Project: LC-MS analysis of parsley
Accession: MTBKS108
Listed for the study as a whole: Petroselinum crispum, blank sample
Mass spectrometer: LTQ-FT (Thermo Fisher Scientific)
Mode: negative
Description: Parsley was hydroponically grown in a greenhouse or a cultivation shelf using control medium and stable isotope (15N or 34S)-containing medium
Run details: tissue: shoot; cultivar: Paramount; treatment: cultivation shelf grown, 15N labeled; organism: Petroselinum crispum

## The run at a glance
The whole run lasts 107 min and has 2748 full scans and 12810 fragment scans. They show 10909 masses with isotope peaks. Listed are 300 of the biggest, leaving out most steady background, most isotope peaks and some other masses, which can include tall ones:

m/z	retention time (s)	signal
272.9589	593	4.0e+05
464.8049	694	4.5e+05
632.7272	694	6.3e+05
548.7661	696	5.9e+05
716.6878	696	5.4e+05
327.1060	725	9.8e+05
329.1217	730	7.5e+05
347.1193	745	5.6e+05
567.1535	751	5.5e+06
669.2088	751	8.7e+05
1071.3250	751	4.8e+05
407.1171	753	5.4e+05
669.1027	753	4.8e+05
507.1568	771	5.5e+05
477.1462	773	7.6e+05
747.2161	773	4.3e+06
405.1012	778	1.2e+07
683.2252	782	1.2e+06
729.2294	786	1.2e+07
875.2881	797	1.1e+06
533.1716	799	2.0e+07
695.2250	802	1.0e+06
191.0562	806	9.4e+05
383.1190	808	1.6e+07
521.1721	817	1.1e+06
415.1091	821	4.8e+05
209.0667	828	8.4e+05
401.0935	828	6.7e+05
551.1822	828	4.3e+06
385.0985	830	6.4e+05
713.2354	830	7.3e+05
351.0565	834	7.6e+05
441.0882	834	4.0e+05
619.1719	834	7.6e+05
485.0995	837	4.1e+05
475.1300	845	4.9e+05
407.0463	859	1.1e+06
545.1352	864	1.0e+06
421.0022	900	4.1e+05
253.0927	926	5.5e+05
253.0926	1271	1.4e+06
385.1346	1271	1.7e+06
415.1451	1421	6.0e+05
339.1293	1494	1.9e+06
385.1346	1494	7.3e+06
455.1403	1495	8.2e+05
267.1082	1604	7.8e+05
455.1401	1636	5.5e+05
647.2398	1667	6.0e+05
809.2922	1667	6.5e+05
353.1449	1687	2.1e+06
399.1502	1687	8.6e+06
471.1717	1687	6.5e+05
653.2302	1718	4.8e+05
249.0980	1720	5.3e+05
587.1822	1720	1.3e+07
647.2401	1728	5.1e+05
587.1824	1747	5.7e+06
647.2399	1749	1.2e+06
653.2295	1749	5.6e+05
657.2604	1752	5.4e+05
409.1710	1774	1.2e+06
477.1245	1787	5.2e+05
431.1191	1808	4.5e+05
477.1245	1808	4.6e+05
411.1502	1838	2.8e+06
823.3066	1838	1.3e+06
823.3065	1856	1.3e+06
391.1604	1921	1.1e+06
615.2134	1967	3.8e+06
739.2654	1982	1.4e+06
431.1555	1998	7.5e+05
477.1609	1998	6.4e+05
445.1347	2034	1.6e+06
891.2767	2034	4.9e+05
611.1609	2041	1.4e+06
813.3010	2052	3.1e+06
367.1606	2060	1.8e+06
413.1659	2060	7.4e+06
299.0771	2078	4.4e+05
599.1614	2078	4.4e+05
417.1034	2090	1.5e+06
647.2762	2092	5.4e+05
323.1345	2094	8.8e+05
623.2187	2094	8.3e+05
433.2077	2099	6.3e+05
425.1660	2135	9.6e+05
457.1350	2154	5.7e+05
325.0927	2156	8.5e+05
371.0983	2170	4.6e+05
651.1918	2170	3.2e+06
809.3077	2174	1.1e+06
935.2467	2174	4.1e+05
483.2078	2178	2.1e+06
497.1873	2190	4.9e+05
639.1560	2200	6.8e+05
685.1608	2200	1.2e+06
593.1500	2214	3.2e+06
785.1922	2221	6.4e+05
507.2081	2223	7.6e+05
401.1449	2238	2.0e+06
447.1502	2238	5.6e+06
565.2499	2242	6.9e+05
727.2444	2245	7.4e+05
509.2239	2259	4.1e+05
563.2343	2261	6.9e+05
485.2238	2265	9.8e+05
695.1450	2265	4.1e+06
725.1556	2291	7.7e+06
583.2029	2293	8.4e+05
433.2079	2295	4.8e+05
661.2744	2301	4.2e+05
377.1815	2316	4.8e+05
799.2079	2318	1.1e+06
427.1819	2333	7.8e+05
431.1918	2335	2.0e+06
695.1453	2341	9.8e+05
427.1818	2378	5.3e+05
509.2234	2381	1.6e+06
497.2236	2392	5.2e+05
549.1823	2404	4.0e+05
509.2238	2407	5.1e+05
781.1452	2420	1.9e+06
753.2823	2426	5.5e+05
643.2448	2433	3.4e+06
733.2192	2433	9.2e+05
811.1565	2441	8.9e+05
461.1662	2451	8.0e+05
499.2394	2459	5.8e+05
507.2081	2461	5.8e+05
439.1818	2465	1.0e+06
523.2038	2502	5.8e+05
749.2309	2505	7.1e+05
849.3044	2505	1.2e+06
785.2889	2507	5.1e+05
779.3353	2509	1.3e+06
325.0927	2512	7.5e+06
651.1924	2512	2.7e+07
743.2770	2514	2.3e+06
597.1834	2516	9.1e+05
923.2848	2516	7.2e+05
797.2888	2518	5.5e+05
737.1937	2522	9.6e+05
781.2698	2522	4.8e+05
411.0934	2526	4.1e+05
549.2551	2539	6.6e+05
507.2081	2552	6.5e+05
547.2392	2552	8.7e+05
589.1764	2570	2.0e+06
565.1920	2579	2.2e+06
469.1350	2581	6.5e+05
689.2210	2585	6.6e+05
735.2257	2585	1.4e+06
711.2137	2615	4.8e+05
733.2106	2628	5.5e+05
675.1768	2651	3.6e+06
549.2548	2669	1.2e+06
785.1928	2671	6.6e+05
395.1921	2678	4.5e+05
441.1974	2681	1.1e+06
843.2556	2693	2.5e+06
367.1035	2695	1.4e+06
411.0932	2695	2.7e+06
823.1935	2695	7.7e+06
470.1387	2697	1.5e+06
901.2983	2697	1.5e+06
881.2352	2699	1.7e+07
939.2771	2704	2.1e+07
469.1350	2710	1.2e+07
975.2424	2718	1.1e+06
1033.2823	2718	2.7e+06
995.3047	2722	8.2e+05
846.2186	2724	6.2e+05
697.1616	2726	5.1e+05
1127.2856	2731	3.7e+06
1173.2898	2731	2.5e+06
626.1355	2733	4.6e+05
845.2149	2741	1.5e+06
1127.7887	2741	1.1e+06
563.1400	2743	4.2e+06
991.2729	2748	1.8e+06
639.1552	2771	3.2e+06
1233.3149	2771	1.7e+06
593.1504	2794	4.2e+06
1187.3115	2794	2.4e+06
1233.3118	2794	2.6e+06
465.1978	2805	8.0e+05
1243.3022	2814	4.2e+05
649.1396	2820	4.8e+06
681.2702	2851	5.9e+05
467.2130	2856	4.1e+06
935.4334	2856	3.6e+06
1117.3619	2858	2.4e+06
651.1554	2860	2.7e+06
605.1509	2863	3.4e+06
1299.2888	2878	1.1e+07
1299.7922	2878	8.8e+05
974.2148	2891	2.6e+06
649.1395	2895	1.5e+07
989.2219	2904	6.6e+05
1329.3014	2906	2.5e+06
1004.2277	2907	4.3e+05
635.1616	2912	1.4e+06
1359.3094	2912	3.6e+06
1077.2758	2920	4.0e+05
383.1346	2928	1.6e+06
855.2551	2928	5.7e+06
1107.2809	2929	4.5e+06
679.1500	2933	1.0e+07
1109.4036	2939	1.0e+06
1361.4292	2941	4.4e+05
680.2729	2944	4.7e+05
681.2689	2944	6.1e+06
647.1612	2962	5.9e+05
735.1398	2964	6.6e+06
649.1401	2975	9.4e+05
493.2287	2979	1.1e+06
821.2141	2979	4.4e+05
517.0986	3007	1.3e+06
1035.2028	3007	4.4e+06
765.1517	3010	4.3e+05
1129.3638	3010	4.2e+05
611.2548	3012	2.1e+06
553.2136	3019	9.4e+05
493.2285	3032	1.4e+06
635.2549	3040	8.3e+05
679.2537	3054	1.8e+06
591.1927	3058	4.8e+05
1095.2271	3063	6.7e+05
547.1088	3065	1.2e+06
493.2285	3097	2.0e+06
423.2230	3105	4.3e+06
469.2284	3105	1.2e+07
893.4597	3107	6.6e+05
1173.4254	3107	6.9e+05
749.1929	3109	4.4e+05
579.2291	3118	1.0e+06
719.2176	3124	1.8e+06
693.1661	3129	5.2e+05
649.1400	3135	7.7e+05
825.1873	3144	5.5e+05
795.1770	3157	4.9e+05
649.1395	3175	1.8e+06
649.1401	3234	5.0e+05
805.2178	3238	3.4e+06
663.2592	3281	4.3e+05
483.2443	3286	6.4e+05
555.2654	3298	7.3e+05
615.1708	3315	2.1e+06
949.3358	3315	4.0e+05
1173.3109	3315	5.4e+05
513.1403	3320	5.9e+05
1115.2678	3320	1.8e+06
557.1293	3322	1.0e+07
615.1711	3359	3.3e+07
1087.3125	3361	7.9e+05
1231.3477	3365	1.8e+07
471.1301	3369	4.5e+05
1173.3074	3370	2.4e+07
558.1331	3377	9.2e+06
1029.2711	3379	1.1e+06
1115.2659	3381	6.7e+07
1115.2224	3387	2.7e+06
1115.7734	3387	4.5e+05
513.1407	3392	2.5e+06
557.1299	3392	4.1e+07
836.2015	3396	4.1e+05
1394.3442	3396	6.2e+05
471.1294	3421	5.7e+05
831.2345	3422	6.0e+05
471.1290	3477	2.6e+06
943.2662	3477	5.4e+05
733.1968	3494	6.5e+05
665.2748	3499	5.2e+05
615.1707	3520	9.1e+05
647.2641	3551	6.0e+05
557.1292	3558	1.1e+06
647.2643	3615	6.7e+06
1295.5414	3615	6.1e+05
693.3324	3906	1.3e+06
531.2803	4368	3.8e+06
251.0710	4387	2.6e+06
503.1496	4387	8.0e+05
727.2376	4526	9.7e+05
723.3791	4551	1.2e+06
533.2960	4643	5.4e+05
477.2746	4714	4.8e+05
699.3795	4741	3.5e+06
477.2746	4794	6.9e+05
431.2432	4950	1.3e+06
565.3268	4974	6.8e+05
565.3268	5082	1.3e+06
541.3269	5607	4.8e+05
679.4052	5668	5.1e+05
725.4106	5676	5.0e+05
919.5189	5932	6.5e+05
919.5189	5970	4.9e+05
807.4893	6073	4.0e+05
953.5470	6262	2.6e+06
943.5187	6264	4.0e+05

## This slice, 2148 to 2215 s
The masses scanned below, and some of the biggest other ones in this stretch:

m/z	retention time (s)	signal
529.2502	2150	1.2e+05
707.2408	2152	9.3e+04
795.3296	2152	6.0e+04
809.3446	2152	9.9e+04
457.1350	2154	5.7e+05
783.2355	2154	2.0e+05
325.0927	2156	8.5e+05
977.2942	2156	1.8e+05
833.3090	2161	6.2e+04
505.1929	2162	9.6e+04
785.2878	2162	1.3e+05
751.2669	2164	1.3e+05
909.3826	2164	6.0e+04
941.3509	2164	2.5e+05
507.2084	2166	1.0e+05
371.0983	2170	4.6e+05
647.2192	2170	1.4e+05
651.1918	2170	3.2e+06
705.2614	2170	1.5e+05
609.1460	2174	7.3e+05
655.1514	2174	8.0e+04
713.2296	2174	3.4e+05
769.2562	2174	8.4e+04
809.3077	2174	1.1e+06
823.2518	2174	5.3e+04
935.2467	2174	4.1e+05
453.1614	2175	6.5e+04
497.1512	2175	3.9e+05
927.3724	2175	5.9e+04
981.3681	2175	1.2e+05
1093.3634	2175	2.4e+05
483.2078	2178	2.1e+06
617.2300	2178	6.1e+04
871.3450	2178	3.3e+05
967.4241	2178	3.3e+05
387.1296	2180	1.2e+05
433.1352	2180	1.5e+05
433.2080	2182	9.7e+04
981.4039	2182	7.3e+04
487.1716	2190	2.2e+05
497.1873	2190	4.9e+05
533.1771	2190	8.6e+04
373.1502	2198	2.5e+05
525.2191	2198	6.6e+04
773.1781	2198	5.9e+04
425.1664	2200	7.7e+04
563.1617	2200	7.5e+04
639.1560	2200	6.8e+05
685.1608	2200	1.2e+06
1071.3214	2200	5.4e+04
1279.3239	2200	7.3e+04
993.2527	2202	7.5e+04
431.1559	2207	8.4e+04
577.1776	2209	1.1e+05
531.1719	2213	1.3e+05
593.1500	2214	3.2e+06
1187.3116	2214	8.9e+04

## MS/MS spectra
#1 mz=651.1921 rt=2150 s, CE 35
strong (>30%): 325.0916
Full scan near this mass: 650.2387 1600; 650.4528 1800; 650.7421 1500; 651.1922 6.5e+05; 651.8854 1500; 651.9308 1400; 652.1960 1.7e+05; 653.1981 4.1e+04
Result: Composition C30H35O16-; not identified further. Estimated probability 0.91.

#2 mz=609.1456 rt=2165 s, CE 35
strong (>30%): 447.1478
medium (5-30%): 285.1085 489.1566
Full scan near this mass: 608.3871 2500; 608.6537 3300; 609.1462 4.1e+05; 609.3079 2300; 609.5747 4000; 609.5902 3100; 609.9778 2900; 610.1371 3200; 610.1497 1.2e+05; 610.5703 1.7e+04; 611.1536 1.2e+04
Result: Composition C27H29O16-; not identified further. A better scan would help confirm this.

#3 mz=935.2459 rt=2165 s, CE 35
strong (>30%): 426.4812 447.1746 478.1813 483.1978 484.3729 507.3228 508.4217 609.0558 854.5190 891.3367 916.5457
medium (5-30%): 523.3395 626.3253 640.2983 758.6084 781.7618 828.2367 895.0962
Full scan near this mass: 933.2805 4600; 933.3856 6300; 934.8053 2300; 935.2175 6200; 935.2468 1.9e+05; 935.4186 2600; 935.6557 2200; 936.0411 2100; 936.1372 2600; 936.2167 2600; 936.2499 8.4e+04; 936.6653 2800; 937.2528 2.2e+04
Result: Ion formula probably C42H47O24-. A better scan would help confirm this. Some main peaks are unassigned, so the spectrum may be mixed.

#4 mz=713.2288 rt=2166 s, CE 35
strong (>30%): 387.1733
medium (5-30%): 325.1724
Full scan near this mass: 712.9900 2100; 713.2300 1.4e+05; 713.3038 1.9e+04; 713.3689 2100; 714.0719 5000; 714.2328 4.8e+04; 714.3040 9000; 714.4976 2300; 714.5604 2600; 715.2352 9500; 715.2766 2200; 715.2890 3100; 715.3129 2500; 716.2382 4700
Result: Formula candidates: C37H37N4O9S-, score 0.14.

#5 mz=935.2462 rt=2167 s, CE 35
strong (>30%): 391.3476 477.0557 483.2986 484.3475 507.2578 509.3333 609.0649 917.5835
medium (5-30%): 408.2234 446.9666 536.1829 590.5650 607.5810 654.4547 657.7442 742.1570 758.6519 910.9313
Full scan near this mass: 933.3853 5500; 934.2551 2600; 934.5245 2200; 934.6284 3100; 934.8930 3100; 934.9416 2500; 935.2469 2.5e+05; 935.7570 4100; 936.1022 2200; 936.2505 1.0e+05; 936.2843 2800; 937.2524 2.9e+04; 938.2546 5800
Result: Ion formula probably C42H47O24-. A better scan would help confirm this. Some main peaks are unassigned, so the spectrum may be mixed.

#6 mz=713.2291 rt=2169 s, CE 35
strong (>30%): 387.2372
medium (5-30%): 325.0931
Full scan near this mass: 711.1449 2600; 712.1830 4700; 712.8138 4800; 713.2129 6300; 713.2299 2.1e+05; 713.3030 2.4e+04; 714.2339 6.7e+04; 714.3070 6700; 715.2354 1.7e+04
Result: Ion formula probably C32H41O18-. Estimated probability 0.53.

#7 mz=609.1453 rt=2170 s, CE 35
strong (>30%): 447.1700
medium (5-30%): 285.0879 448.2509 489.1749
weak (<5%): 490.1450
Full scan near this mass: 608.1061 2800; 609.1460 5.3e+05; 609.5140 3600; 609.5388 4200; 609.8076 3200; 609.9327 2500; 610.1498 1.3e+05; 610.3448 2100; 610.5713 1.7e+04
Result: Composition C27H29O16-; not identified further. A better scan would help confirm this.

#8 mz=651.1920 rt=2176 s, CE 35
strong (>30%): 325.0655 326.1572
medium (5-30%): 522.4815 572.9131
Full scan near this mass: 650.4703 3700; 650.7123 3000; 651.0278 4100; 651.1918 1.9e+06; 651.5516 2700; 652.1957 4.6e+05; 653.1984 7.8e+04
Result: Ion formula probably C30H35O16-. A better scan would help confirm this. Estimated probability 0.79.

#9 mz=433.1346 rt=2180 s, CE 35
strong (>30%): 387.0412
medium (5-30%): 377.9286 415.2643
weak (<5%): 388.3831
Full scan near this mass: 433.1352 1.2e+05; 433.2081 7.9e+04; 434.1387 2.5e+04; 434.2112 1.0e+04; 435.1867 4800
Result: Ion formula probably C18H25O12-. Some main peaks are unassigned, so the spectrum may be mixed.

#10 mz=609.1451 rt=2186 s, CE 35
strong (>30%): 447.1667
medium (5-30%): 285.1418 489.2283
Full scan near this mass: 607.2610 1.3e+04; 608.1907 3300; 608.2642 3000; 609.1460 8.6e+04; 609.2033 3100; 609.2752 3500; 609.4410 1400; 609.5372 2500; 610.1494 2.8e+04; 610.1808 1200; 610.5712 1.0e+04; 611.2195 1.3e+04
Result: Composition C27H29O16-; not identified further. A better scan would help confirm this. Estimated probability 0.94.
Possible structures for C27H30O16 [M-H]- (probability): RUTIN, CC1OC(OCC2OC(Oc3c(-c4ccc(O)c(O)c4)oc4cc(O)cc(O)c4c3=O)C(O)C(O)C2O)C(O)C(O)C1O (21%); Cyanidin-3,5-di-O-glucoside, [O-]c1cc(-c2[o+]c3cc(O)cc(OC4OC(CO)C(O)C(O)C4O)c3cc2OC2OC(CO)C(O)C(O)C2O)ccc1O (4%); CC1OC(OC2C(Oc3c(O)cc4oc(-c5ccc(O)cc5)c(O)c(=O)c4c3O)OC(CO)C(O)C2O)C(O)C(O)C1O (3%); CC(O)C1OC(OCC(O)C2OC(Oc3c(-c4ccc(O)c(O)c4)oc4cc(O)cc(O)c4c3=O)C(O)C2O)C(O)C1O (3%); something else (69%)

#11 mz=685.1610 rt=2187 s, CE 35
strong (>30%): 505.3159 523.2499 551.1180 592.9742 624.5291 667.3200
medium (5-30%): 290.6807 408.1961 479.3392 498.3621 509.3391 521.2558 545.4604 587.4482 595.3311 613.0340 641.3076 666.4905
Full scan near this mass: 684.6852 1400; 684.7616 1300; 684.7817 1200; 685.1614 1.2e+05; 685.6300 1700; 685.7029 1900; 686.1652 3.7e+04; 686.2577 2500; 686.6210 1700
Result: Ion formula probably C29H33O19-. Some main peaks are unassigned, so the spectrum may be mixed.

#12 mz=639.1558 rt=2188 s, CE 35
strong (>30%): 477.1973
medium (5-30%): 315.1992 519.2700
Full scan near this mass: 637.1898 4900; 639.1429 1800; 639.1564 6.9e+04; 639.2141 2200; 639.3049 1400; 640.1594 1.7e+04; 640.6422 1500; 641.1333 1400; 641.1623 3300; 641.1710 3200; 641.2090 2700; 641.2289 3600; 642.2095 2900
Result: Ion formula probably C28H31O17-. Another ion of the same compound would help confirm this. Some main peaks are unassigned, so the spectrum may be mixed.

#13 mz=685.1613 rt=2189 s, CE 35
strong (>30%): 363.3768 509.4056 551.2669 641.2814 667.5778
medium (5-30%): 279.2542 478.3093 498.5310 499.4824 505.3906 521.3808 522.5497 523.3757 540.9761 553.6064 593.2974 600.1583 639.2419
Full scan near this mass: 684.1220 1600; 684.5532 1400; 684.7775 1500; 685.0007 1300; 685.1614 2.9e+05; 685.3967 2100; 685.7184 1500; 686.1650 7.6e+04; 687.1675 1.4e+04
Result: Elutes with scan 12, and together they fit one molecule, C28H32O17, as [M-H]- there and [M+HCOO]- here. The ion is then C29H33O19-.

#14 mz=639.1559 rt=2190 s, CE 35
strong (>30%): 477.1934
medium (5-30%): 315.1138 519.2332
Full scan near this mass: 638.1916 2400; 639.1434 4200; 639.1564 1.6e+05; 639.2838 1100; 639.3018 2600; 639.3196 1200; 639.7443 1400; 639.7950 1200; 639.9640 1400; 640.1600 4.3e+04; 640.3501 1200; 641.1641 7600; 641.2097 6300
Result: Ion formula probably C28H31O17-. Another ion of the same compound would help confirm this. Some main peaks are unassigned, so the spectrum may be mixed.

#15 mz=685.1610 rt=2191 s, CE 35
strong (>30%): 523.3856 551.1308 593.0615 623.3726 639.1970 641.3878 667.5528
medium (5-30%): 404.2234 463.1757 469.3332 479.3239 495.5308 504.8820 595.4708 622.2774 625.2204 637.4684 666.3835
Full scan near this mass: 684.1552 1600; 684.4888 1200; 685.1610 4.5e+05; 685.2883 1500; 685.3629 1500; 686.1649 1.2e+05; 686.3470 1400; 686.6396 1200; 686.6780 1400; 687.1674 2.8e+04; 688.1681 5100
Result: Comes out with scan 12, and the two masses fit one molecule, C28H32O17, as [M-H]- there and [M+HCOO]- here. The ion is then C29H33O19-.

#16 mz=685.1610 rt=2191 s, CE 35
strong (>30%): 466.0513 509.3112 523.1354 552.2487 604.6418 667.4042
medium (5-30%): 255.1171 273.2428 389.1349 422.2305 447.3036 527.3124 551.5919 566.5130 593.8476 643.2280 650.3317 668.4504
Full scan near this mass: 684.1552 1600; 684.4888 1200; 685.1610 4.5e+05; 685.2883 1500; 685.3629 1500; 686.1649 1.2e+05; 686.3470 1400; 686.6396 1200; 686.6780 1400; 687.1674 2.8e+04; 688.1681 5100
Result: Elutes with scan 12, and together they fit one molecule, C28H32O17, as [M-H]- there and [M+HCOO]- here. That would make the ion C29H33O19-.

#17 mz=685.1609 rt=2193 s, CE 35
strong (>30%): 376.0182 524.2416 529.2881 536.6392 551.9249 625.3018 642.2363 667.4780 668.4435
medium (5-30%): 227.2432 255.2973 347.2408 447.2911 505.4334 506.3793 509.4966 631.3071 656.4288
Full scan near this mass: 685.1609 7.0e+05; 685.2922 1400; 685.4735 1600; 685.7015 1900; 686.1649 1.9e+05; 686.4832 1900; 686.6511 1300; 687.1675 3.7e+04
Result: Appears at about the same time as scan 12, and together they fit one molecule, C28H32O17, as [M-H]- there and [M+HCOO]- here. The ion is then C29H33O19-.

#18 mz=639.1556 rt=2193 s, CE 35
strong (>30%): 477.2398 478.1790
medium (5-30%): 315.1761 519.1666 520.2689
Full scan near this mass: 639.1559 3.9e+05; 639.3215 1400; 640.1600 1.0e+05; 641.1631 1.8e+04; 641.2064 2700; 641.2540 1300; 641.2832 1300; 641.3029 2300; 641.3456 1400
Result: Ion formula probably C28H31O17-. Another ion of the same compound would help confirm this. Some main peaks are unassigned, so the spectrum may be mixed.

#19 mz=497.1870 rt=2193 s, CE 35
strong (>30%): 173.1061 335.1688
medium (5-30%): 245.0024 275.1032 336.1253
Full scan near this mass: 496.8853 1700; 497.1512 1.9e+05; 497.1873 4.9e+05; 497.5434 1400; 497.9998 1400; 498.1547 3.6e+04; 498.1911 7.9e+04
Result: Formula candidates: C23H34N2O6PS-, score 0.20.

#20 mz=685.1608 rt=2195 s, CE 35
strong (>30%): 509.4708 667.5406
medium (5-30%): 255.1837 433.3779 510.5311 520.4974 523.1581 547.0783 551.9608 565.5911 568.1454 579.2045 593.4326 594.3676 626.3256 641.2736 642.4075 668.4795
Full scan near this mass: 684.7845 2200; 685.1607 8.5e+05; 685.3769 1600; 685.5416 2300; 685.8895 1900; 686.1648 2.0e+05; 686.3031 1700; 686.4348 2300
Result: Comes out with scan 12, and together they fit one molecule, C28H32O17, as [M-H]- there and [M+HCOO]- here. So this ion is probably C29H33O19-.

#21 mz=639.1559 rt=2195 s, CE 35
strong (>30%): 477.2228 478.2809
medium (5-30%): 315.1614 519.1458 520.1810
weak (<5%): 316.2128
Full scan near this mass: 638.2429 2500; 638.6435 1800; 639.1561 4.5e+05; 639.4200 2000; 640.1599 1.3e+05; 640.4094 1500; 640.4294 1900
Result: Ion formula probably C28H31O17-. Another ion of the same compound would help confirm this. Some main peaks are unassigned, so the spectrum may be mixed.

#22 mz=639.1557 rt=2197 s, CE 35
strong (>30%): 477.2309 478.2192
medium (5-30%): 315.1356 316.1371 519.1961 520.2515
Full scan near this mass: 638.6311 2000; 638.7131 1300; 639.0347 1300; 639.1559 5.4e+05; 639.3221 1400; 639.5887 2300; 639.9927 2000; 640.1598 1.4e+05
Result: Ion formula probably C28H31O17-. Another ion of the same compound would help confirm this. Some main peaks are unassigned, so the spectrum may be mixed.

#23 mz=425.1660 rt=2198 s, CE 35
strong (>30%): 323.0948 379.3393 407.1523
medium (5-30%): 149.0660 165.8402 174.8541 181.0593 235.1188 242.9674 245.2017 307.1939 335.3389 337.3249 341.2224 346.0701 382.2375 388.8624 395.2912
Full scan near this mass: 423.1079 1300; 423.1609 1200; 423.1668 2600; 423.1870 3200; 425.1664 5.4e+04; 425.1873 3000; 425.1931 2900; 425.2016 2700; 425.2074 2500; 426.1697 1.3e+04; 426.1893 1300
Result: Composition C17H29O12-; not identified further. A better scan would help confirm this. Some main peaks are unassigned, so the spectrum may be mixed.

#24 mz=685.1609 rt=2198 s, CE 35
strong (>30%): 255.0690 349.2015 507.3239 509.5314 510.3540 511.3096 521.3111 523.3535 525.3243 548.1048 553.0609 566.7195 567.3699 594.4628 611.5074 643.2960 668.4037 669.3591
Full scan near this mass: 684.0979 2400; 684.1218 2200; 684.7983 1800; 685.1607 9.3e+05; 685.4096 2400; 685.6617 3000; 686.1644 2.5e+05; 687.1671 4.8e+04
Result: Comes out with scan 12, and together they fit one molecule, C28H32O17, as [M-H]- there and [M+HCOO]- here. So this ion is probably C29H33O19-.

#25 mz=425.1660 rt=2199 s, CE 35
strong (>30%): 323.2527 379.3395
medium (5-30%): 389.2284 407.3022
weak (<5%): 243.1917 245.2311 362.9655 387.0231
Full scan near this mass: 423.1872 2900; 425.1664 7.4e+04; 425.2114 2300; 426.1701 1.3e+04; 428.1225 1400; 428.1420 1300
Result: Composition C17H29O12-; not identified further. A better scan would help confirm this. Some main peaks are unassigned, so the spectrum may be mixed.

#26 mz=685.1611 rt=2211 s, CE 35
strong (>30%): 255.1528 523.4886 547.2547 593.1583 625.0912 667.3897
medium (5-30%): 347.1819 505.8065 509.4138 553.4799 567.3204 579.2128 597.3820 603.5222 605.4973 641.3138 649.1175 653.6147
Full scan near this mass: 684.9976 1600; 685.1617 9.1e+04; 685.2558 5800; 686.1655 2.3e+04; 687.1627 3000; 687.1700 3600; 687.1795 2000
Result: This mass peaks at the same time as that of scan 12, and the two masses fit one molecule, C28H32O17, as [M-H]- there and [M+HCOO]- here. The ion is then C29H33O19-.

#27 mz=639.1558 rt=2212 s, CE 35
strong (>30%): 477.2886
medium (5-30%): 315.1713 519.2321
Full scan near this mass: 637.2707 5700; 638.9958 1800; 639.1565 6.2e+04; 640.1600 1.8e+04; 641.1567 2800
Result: Ion formula probably C28H31O17-. Another ion of the same compound would help confirm this. Some main peaks are unassigned, so the spectrum may be mixed.

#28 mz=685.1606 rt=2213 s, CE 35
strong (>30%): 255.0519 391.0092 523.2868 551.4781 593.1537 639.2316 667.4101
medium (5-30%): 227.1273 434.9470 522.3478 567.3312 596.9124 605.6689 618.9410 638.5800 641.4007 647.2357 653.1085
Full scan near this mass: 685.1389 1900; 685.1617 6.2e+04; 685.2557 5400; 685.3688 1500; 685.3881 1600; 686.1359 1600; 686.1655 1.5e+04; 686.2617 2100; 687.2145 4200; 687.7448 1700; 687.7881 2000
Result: This mass peaks at the same time as that of scan 12, and the two masses fit one molecule, C28H32O17, as [M-H]- there and [M+HCOO]- here. So this ion is probably C29H33O19-.

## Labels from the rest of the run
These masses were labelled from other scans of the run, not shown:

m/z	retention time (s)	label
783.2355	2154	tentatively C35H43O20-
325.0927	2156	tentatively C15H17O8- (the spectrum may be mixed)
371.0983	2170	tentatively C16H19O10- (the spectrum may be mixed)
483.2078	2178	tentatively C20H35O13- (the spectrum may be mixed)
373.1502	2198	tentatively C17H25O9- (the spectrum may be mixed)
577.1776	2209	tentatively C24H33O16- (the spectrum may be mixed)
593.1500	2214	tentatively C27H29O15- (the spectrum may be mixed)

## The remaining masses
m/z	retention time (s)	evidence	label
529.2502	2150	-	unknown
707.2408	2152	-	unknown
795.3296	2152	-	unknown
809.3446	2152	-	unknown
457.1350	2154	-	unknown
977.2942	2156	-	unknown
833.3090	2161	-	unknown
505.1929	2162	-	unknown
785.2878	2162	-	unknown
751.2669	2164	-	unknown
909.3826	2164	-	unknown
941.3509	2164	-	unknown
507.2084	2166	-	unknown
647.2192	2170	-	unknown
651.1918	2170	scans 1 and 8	C30H35O16-
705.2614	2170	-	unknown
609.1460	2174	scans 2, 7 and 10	probably C27H29O16-
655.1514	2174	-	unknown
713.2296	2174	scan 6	tentatively C32H41O18-
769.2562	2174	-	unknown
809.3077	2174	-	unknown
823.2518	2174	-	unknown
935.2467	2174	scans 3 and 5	tentatively C42H47O24- (the spectrum may be mixed)
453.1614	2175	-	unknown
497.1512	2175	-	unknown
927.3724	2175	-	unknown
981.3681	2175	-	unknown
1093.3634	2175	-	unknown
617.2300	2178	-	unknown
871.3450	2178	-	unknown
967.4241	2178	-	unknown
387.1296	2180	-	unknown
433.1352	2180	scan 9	tentatively C18H25O12- (the spectrum may be mixed)
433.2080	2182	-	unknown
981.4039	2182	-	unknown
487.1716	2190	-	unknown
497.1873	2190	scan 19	unknown
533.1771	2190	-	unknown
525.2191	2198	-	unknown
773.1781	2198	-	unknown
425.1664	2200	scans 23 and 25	probably C17H29O12- (the spectrum may be mixed)
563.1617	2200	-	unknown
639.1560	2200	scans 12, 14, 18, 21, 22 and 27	tentatively C28H31O17- (the spectrum may be mixed), which with 685.1608 and 1279.3239 fits [M-H]- of C28H32O17
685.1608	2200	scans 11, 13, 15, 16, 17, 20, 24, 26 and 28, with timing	probably [M+HCOO]- of the molecule that gives 639.1560 (tentatively C28H32O17)
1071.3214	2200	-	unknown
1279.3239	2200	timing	probably [2M-H]- of the molecule that gives 639.1560 (tentatively C28H32O17)
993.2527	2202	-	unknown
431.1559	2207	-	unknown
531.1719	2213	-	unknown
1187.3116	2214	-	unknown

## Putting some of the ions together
- At 2200 s, 3 masses probably come from one molecule, C28H32O17: 639.1560 [M-H]-, 685.1608 [M+HCOO]- and 1279.3239 [2M-H]-.